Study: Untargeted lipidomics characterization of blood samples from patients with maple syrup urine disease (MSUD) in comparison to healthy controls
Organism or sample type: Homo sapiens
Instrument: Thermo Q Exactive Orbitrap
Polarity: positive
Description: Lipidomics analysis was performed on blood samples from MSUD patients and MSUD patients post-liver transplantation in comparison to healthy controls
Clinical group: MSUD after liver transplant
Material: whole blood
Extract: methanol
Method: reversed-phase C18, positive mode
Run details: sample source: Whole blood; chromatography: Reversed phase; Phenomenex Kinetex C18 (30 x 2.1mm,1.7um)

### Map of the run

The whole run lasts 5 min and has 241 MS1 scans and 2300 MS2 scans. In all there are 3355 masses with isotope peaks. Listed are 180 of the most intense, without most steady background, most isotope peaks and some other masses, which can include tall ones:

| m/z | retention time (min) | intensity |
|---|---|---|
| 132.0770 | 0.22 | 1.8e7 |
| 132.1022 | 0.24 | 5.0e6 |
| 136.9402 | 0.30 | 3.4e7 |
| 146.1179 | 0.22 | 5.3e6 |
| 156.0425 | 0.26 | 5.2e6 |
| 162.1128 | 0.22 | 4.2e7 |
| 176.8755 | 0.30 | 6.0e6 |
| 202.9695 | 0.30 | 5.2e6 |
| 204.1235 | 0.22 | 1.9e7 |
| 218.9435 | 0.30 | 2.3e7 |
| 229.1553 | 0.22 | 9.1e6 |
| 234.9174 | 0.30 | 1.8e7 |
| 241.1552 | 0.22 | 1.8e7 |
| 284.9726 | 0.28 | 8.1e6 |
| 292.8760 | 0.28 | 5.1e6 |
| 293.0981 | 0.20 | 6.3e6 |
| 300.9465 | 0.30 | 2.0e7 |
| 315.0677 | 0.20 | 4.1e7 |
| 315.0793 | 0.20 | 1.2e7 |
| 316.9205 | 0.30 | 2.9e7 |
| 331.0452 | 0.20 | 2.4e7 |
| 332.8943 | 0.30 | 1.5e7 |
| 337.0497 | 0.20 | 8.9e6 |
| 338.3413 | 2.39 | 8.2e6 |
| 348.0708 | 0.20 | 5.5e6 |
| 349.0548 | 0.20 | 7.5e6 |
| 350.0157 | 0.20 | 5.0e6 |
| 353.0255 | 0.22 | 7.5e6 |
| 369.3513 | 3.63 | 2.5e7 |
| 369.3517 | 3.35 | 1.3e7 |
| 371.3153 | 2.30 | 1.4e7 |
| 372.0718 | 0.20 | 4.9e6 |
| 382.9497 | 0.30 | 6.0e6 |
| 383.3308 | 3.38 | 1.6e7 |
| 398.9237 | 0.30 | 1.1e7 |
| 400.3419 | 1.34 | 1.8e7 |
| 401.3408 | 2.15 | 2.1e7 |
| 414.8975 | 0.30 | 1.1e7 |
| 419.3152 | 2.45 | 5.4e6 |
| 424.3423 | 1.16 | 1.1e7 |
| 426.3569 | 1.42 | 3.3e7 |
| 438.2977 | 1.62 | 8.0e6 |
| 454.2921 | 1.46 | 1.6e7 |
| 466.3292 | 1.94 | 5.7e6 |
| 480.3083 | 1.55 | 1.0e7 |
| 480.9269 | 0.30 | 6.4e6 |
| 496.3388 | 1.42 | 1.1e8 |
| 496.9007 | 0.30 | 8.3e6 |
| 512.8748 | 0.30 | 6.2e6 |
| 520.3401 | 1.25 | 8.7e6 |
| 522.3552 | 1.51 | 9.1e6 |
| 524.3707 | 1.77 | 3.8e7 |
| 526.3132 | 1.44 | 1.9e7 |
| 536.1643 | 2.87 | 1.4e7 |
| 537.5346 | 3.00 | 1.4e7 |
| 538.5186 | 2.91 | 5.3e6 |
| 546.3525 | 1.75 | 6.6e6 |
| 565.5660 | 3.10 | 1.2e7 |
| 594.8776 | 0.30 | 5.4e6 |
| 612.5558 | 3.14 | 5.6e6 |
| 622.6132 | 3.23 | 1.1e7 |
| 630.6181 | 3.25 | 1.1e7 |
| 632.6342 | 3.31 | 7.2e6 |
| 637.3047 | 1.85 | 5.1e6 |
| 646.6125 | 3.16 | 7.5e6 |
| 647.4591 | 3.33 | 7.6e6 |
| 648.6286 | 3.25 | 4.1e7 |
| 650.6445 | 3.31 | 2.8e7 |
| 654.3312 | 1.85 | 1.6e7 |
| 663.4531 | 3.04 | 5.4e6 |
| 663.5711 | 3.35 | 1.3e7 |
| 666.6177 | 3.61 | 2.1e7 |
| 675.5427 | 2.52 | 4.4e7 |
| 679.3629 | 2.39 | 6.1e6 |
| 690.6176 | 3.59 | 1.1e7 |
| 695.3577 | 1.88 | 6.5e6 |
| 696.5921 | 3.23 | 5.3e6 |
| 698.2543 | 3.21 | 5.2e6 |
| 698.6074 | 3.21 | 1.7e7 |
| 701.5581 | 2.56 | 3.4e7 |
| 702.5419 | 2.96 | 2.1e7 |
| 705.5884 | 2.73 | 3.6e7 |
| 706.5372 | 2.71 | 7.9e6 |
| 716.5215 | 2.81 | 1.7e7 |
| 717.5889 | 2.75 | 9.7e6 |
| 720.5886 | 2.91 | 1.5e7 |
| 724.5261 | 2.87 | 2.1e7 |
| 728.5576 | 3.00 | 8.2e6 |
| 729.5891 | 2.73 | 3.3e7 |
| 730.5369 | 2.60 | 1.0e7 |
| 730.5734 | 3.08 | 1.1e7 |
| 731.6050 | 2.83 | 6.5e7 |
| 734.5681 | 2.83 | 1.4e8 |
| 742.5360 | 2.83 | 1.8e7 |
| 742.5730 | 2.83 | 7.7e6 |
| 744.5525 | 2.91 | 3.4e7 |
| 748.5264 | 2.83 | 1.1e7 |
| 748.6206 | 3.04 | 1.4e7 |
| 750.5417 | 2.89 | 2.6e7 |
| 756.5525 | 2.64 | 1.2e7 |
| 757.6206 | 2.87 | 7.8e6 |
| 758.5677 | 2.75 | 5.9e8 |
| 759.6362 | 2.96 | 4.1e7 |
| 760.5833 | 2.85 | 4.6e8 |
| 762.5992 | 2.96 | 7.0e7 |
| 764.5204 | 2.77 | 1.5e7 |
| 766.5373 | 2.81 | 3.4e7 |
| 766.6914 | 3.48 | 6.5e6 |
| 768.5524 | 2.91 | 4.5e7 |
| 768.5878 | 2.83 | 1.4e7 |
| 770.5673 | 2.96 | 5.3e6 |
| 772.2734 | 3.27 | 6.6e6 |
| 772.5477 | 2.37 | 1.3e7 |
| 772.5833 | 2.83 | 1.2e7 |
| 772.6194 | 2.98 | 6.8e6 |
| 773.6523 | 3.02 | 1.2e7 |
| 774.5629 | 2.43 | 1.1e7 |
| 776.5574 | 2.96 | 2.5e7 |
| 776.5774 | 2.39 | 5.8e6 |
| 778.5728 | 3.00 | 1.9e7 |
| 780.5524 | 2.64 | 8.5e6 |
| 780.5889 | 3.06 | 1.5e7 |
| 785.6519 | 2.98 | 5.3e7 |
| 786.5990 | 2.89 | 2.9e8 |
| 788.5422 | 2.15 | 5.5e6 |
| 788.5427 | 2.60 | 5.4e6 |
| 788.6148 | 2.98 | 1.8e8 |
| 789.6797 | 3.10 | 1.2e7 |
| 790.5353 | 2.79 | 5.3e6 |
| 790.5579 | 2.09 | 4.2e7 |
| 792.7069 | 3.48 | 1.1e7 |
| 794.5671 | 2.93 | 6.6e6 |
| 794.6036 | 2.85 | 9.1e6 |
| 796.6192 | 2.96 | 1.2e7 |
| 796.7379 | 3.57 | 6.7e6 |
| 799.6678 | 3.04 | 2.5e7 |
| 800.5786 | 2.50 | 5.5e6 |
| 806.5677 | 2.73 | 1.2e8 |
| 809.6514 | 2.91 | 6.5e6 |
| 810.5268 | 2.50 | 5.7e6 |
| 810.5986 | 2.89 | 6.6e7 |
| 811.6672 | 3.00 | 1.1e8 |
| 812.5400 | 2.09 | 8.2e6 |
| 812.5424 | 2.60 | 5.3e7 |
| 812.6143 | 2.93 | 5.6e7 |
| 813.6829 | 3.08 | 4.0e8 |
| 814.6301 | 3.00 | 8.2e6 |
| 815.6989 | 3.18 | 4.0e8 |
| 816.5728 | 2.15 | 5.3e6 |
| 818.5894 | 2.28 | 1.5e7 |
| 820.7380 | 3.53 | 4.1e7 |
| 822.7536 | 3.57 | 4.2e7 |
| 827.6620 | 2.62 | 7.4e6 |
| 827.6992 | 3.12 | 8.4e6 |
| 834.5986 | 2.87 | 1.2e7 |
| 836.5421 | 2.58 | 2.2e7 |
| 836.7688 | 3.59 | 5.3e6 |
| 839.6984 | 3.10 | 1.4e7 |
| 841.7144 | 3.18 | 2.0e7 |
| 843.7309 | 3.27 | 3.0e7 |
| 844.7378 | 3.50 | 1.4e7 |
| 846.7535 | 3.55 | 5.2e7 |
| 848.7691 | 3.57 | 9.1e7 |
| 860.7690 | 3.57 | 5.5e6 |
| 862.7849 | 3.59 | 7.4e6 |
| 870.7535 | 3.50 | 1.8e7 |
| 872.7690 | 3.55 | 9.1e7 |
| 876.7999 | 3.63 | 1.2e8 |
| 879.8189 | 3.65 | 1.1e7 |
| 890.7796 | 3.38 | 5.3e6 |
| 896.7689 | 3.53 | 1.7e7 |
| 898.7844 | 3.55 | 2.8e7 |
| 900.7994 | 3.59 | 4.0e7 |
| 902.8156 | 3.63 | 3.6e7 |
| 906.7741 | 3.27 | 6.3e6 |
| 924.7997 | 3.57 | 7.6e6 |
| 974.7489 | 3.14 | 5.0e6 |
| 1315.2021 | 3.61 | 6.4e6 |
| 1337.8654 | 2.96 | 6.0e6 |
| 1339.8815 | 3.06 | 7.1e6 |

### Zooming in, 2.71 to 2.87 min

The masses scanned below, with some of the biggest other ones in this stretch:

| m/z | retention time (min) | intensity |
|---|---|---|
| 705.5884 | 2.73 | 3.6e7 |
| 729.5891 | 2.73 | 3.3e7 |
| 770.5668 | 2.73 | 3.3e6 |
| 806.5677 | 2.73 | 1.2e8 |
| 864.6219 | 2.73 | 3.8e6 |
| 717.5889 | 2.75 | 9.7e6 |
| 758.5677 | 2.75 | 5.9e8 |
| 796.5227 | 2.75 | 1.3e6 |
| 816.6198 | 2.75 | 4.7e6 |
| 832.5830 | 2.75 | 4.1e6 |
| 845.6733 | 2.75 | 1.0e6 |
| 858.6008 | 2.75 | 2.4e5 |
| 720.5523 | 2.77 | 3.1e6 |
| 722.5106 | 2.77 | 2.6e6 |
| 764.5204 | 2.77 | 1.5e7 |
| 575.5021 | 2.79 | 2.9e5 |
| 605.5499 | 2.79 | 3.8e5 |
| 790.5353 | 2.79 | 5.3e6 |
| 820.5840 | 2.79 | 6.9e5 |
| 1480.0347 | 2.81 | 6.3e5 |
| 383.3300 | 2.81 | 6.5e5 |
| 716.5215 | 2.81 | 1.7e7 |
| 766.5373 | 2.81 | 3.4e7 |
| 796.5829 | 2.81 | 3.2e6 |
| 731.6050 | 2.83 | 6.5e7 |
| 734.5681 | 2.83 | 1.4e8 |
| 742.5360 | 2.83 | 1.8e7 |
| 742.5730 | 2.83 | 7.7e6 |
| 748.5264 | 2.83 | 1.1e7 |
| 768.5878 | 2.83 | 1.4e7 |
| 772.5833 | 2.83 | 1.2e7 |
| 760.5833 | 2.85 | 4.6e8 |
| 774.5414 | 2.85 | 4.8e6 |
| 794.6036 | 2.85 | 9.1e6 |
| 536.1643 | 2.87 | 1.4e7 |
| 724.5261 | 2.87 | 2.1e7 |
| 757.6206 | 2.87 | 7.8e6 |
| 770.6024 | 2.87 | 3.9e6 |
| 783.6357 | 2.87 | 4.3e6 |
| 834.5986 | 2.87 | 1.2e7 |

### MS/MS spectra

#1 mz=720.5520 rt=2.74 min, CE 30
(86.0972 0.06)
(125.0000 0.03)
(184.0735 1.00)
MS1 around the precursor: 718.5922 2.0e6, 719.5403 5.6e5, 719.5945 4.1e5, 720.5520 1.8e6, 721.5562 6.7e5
PC 31:0, C39H78NO8P, [M+H]+; phosphatidylcholine by its class-specific fragments.
Peak formulas, by exact mass: 184.0735 C5H15NO4P+; 86.0972 C5H12N+

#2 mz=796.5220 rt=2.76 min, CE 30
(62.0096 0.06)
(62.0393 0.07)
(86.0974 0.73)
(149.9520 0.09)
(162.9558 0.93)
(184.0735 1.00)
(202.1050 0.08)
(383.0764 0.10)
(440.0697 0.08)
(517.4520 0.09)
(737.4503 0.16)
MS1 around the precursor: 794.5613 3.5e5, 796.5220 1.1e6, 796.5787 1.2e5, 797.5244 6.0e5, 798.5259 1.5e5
Best ion formula, uncertain: C45H76NNaO7P+. This ion alone may not settle the call. Confidence 0.69.
Peak formulas, by exact mass: 86.0974 C5H12N+

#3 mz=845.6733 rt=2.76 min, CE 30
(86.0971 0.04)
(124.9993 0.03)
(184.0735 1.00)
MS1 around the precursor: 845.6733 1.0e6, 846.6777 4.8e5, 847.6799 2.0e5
Likely formula C47H90NO8P ([M+NH4]+, ion C47H94N2O8P+). This scan alone may not settle the call. Confidence 0.75.
Peak formulas, by exact mass: 184.0735 C5H15NO4P+

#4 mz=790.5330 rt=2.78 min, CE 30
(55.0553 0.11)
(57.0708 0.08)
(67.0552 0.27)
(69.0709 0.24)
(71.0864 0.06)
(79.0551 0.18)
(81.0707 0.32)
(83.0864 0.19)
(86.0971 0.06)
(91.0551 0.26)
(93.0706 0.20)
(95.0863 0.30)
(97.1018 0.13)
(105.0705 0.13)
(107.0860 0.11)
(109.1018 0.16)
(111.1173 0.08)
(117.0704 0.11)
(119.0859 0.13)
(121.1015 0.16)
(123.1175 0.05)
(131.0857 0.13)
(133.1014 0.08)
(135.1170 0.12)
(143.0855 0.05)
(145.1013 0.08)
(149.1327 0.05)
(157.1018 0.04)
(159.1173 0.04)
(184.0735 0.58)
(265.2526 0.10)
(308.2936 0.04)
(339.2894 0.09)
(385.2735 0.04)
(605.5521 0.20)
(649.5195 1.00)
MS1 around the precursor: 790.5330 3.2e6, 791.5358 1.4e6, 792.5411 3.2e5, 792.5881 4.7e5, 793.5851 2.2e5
Ion formula C45H77NO8P+; adduct and structure open. Confidence 1.00. Likely class: Glycerophospholipids.
Peak formulas, by exact mass: 605.5521 C39H73O4+; 385.2735 C18H42O6P+; 184.0735 C5H15NO4P+; 159.1173 C12H15+; 157.1018 C12H13+; 149.1327 C11H17+; 145.1013 C11H13+; 143.0855 C11H11+; 135.1170 C10H15+; 133.1014 C10H13+; 131.0857 C10H11+; 123.1175 C9H15+; 121.1015 C9H13+; 119.0859 C9H11+; 117.0704 C9H9+; 111.1173 C8H15+; 109.1018 C8H13+; 107.0860 C8H11+; 105.0705 C8H9+; 97.1018 C7H13+; 95.0863 C7H11+; 93.0706 C7H9+; 91.0551 C7H7+; 86.0971 C5H12N+; 83.0864 C6H11+; 81.0707 C6H9+; 79.0551 C6H7+; 71.0864 C5H11+; 69.0709 C5H9+; 67.0552 C5H7+; 57.0708 C4H9+; 55.0553 C4H7+

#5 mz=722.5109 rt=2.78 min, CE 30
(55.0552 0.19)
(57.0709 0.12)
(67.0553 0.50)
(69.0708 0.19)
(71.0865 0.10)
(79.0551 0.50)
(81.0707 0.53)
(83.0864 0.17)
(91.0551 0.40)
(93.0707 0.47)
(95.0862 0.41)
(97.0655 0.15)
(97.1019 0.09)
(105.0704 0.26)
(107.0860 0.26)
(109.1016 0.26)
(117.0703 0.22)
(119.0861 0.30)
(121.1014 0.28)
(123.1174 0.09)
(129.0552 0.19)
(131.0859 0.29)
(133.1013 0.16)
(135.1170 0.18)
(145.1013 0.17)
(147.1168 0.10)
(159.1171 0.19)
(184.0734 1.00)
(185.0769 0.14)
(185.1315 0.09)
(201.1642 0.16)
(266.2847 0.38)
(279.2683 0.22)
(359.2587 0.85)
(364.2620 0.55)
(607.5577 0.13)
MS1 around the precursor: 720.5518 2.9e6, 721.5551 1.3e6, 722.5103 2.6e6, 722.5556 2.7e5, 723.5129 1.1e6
Ion formula C41H73NO7P+; adduct and structure open. Confidence 1.00. Likely class: Glycerophospholipids.
Peak formulas, by exact mass: 364.2620 C18H39NO4P+; 359.2587 C23H35O3+; 279.2683 C19H35O+; 266.2847 C18H36N+; 201.1642 C15H21+; 184.0734 C5H15NO4P+; 159.1171 C12H15+; 147.1168 C11H15+; 145.1013 C11H13+; 135.1170 C10H15+; 133.1013 C10H13+; 131.0859 C10H11+; 129.0552 C6H9O3+; 123.1174 C9H15+; 121.1014 C9H13+; 119.0861 C9H11+; 117.0703 C9H9+; 109.1016 C8H13+; 107.0860 C8H11+; 105.0704 C8H9+; 97.1019 C7H13+; 97.0655 C6H9O+; 95.0862 C7H11+; 93.0707 C7H9+; 91.0551 C7H7+; 83.0864 C6H11+; 81.0707 C6H9+; 79.0551 C6H7+; 71.0865 C5H11+; 69.0708 C5H9+; 67.0553 C5H7+; 57.0709 C4H9+; 55.0552 C4H7+

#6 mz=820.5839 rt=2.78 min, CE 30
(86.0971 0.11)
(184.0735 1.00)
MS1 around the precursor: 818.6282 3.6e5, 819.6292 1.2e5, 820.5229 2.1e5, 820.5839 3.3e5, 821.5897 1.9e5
Ion formula C47H83NO8P+; adduct and structure open. Confidence 0.99. Likely class: Glycerophospholipids.
Peak formulas, by exact mass: 184.0735 C5H15NO4P+; 86.0971 C5H12N+

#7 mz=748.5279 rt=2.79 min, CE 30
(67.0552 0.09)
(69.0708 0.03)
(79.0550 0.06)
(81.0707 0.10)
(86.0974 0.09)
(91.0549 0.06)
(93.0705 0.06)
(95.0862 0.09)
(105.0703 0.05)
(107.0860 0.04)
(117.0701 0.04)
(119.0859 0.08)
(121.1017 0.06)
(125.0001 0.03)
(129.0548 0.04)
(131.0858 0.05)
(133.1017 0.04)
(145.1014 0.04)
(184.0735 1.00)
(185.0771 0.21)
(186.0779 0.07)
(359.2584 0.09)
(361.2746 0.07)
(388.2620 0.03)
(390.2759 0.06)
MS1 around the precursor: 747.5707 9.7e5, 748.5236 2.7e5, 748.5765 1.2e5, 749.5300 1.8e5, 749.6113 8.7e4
Ion formula C43H75NO7P+; adduct and structure open. Confidence 0.96. Likely class: Glycerophospholipids.
Peak formulas, by exact mass: 361.2746 C23H37O3+; 359.2584 C23H35O3+; 184.0735 C5H15NO4P+; 133.1017 C10H13+; 131.0858 C10H11+; 129.0548 C6H9O3+; 121.1017 C9H13+; 119.0859 C9H11+; 105.0703 C8H9+; 95.0862 C7H11+; 93.0705 C7H9+; 91.0549 C7H7+; 86.0974 C5H12N+; 81.0707 C6H9+; 79.0550 C6H7+; 67.0552 C5H7+

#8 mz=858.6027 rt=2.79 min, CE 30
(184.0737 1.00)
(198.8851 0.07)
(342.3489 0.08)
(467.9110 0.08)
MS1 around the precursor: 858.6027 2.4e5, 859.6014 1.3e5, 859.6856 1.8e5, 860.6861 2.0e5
Best ion formula, uncertain: C50H85NO8P+. Confidence 0.64.
Peak formulas, by exact mass: 184.0737 C5H15NO4P+

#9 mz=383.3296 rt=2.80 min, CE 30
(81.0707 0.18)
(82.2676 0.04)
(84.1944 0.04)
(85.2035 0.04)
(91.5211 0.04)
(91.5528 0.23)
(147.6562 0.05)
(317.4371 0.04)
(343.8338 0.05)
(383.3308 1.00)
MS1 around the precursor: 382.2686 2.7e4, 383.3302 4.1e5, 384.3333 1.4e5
Best ion formula, uncertain: C27H43O+. This scan alone may not settle the call.

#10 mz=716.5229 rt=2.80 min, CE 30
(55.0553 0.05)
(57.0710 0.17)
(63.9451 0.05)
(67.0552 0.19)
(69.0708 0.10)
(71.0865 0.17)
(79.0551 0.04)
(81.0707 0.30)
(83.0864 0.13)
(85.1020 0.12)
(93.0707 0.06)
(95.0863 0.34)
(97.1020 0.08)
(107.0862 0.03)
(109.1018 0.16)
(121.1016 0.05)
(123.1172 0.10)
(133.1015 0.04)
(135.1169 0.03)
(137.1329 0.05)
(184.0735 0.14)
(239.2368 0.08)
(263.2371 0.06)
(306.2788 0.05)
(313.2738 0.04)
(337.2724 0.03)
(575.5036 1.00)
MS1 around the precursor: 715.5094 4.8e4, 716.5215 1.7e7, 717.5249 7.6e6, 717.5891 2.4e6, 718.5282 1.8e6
Ion formula C39H75NO8P+; adduct and structure open. Confidence 1.00. Likely class: Glycerophospholipids.
Peak formulas, by exact mass: 575.5036 C37H67O4+; 263.2371 C18H31O+; 184.0735 C5H15NO4P+; 137.1329 C10H17+; 123.1172 C9H15+; 121.1016 C9H13+; 109.1018 C8H13+; 97.1020 C7H13+; 95.0863 C7H11+; 93.0707 C7H9+; 85.1020 C6H13+; 83.0864 C6H11+; 81.0707 C6H9+; 79.0551 C6H7+; 71.0865 C5H11+; 69.0708 C5H9+; 67.0552 C5H7+; 57.0710 C4H9+; 55.0553 C4H7+

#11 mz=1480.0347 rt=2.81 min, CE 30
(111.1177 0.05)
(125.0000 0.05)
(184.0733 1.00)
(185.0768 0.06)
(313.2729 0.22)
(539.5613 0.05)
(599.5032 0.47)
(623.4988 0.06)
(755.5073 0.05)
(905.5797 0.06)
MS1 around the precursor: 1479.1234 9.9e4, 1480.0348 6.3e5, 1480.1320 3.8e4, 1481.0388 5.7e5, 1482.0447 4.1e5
[2M+H]+ of PE 36:4, C41H74NO8P. This ion alone may not settle the call. Confidence 0.91.
Peak formulas, by exact mass: 125.0000 C2H6O4P+; 111.1177 C8H15+

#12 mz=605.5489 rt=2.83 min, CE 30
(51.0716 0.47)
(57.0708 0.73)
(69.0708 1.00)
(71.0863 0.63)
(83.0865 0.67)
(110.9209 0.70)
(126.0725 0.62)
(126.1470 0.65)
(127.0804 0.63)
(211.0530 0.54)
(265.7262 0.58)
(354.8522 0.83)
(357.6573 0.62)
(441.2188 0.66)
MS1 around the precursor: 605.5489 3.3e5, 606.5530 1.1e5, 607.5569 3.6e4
Elutes with scan 4, whose fragments include this mass, so it may be a piece broken off in the ion source. From this scan alone: Best ion formula, uncertain: C39H73O4+. Some main peaks are unassigned, so the spectrum may be mixed.

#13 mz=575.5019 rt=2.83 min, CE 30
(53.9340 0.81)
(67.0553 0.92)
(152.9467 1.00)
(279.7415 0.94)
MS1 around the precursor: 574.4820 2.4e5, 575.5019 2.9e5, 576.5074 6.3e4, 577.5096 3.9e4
Reads as inorganic or metal-containing ion. Confidence 0.65.

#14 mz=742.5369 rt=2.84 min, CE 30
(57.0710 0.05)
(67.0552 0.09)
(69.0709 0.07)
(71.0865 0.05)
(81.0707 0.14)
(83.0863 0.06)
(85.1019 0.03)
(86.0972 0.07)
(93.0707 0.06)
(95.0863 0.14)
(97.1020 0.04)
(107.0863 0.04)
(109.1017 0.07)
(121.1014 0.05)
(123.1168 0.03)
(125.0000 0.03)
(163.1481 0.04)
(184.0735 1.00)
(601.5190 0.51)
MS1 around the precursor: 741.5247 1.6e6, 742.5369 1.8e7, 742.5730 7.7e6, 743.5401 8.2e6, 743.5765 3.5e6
Ion formula C41H77NO8P+; adduct and structure open. Confidence 1.00. Likely class: Glycerophospholipids.
Peak formulas, by exact mass: 184.0735 C5H15NO4P+; 121.1014 C9H13+; 109.1017 C8H13+; 97.1020 C7H13+; 95.0863 C7H11+; 93.0707 C7H9+; 86.0972 C5H12N+; 83.0863 C6H11+; 81.0707 C6H9+; 71.0865 C5H11+; 69.0709 C5H9+; 67.0552 C5H7+; 57.0710 C4H9+

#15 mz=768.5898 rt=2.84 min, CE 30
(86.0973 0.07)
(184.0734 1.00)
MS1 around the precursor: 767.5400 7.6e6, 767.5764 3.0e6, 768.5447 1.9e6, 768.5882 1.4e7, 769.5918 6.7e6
ether phosphatidylcholine; PC O-36:4; C44H82NO7P; [M+H]+.
Peak formulas, by exact mass: 184.0734 C5H15NO4P+; 86.0973 C5H12N+

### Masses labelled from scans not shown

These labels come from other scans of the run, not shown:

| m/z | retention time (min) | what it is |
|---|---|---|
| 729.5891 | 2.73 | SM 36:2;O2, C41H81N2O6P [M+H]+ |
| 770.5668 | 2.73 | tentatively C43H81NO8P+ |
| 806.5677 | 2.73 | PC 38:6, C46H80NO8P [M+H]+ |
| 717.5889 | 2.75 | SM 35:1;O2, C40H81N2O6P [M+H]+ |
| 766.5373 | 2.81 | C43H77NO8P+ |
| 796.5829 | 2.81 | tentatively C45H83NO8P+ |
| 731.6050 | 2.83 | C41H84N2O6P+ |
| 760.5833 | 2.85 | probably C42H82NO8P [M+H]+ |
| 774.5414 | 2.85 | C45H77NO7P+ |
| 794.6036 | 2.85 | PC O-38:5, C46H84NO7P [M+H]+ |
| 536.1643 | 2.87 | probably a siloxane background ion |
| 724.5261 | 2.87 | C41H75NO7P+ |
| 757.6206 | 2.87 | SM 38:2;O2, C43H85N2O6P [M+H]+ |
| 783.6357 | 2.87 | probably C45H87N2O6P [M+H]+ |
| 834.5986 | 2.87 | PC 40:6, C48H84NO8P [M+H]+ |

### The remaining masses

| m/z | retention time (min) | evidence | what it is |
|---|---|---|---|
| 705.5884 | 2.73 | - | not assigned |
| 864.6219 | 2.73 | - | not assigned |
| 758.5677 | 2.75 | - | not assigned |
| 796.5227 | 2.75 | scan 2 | tentatively C45H76NNaO7P+ |
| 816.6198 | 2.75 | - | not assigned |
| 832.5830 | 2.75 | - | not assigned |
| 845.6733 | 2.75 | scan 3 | probably C47H90NO8P [M+NH4]+ |
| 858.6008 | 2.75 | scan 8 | tentatively C50H85NO8P+ |
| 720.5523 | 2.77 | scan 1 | PC 31:0, C39H78NO8P [M+H]+ |
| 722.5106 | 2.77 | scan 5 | C41H73NO7P+ |
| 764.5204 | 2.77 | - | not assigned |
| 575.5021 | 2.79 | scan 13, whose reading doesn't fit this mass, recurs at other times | not assigned (perhaps background, or a peak's tail) |
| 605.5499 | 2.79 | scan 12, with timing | C39H73O4+, probably an in-source fragment of the molecule that gives 790.5353 (C45H77NO8P+) |
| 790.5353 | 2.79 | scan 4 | C45H77NO8P+ |
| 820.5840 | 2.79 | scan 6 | C47H83NO8P+ |
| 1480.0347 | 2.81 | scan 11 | likely PE 36:4, C41H74NO8P [2M+H]+ |
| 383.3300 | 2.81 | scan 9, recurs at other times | tentatively C27H43O+ (perhaps background, or a peak's tail) |
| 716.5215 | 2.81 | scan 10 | C39H75NO8P+ |
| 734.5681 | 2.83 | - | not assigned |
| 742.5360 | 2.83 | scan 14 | C41H77NO8P+ |
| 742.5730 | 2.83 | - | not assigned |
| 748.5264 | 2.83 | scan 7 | C43H75NO7P+ |
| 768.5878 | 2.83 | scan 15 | PC O-36:4, C44H82NO7P [M+H]+ |
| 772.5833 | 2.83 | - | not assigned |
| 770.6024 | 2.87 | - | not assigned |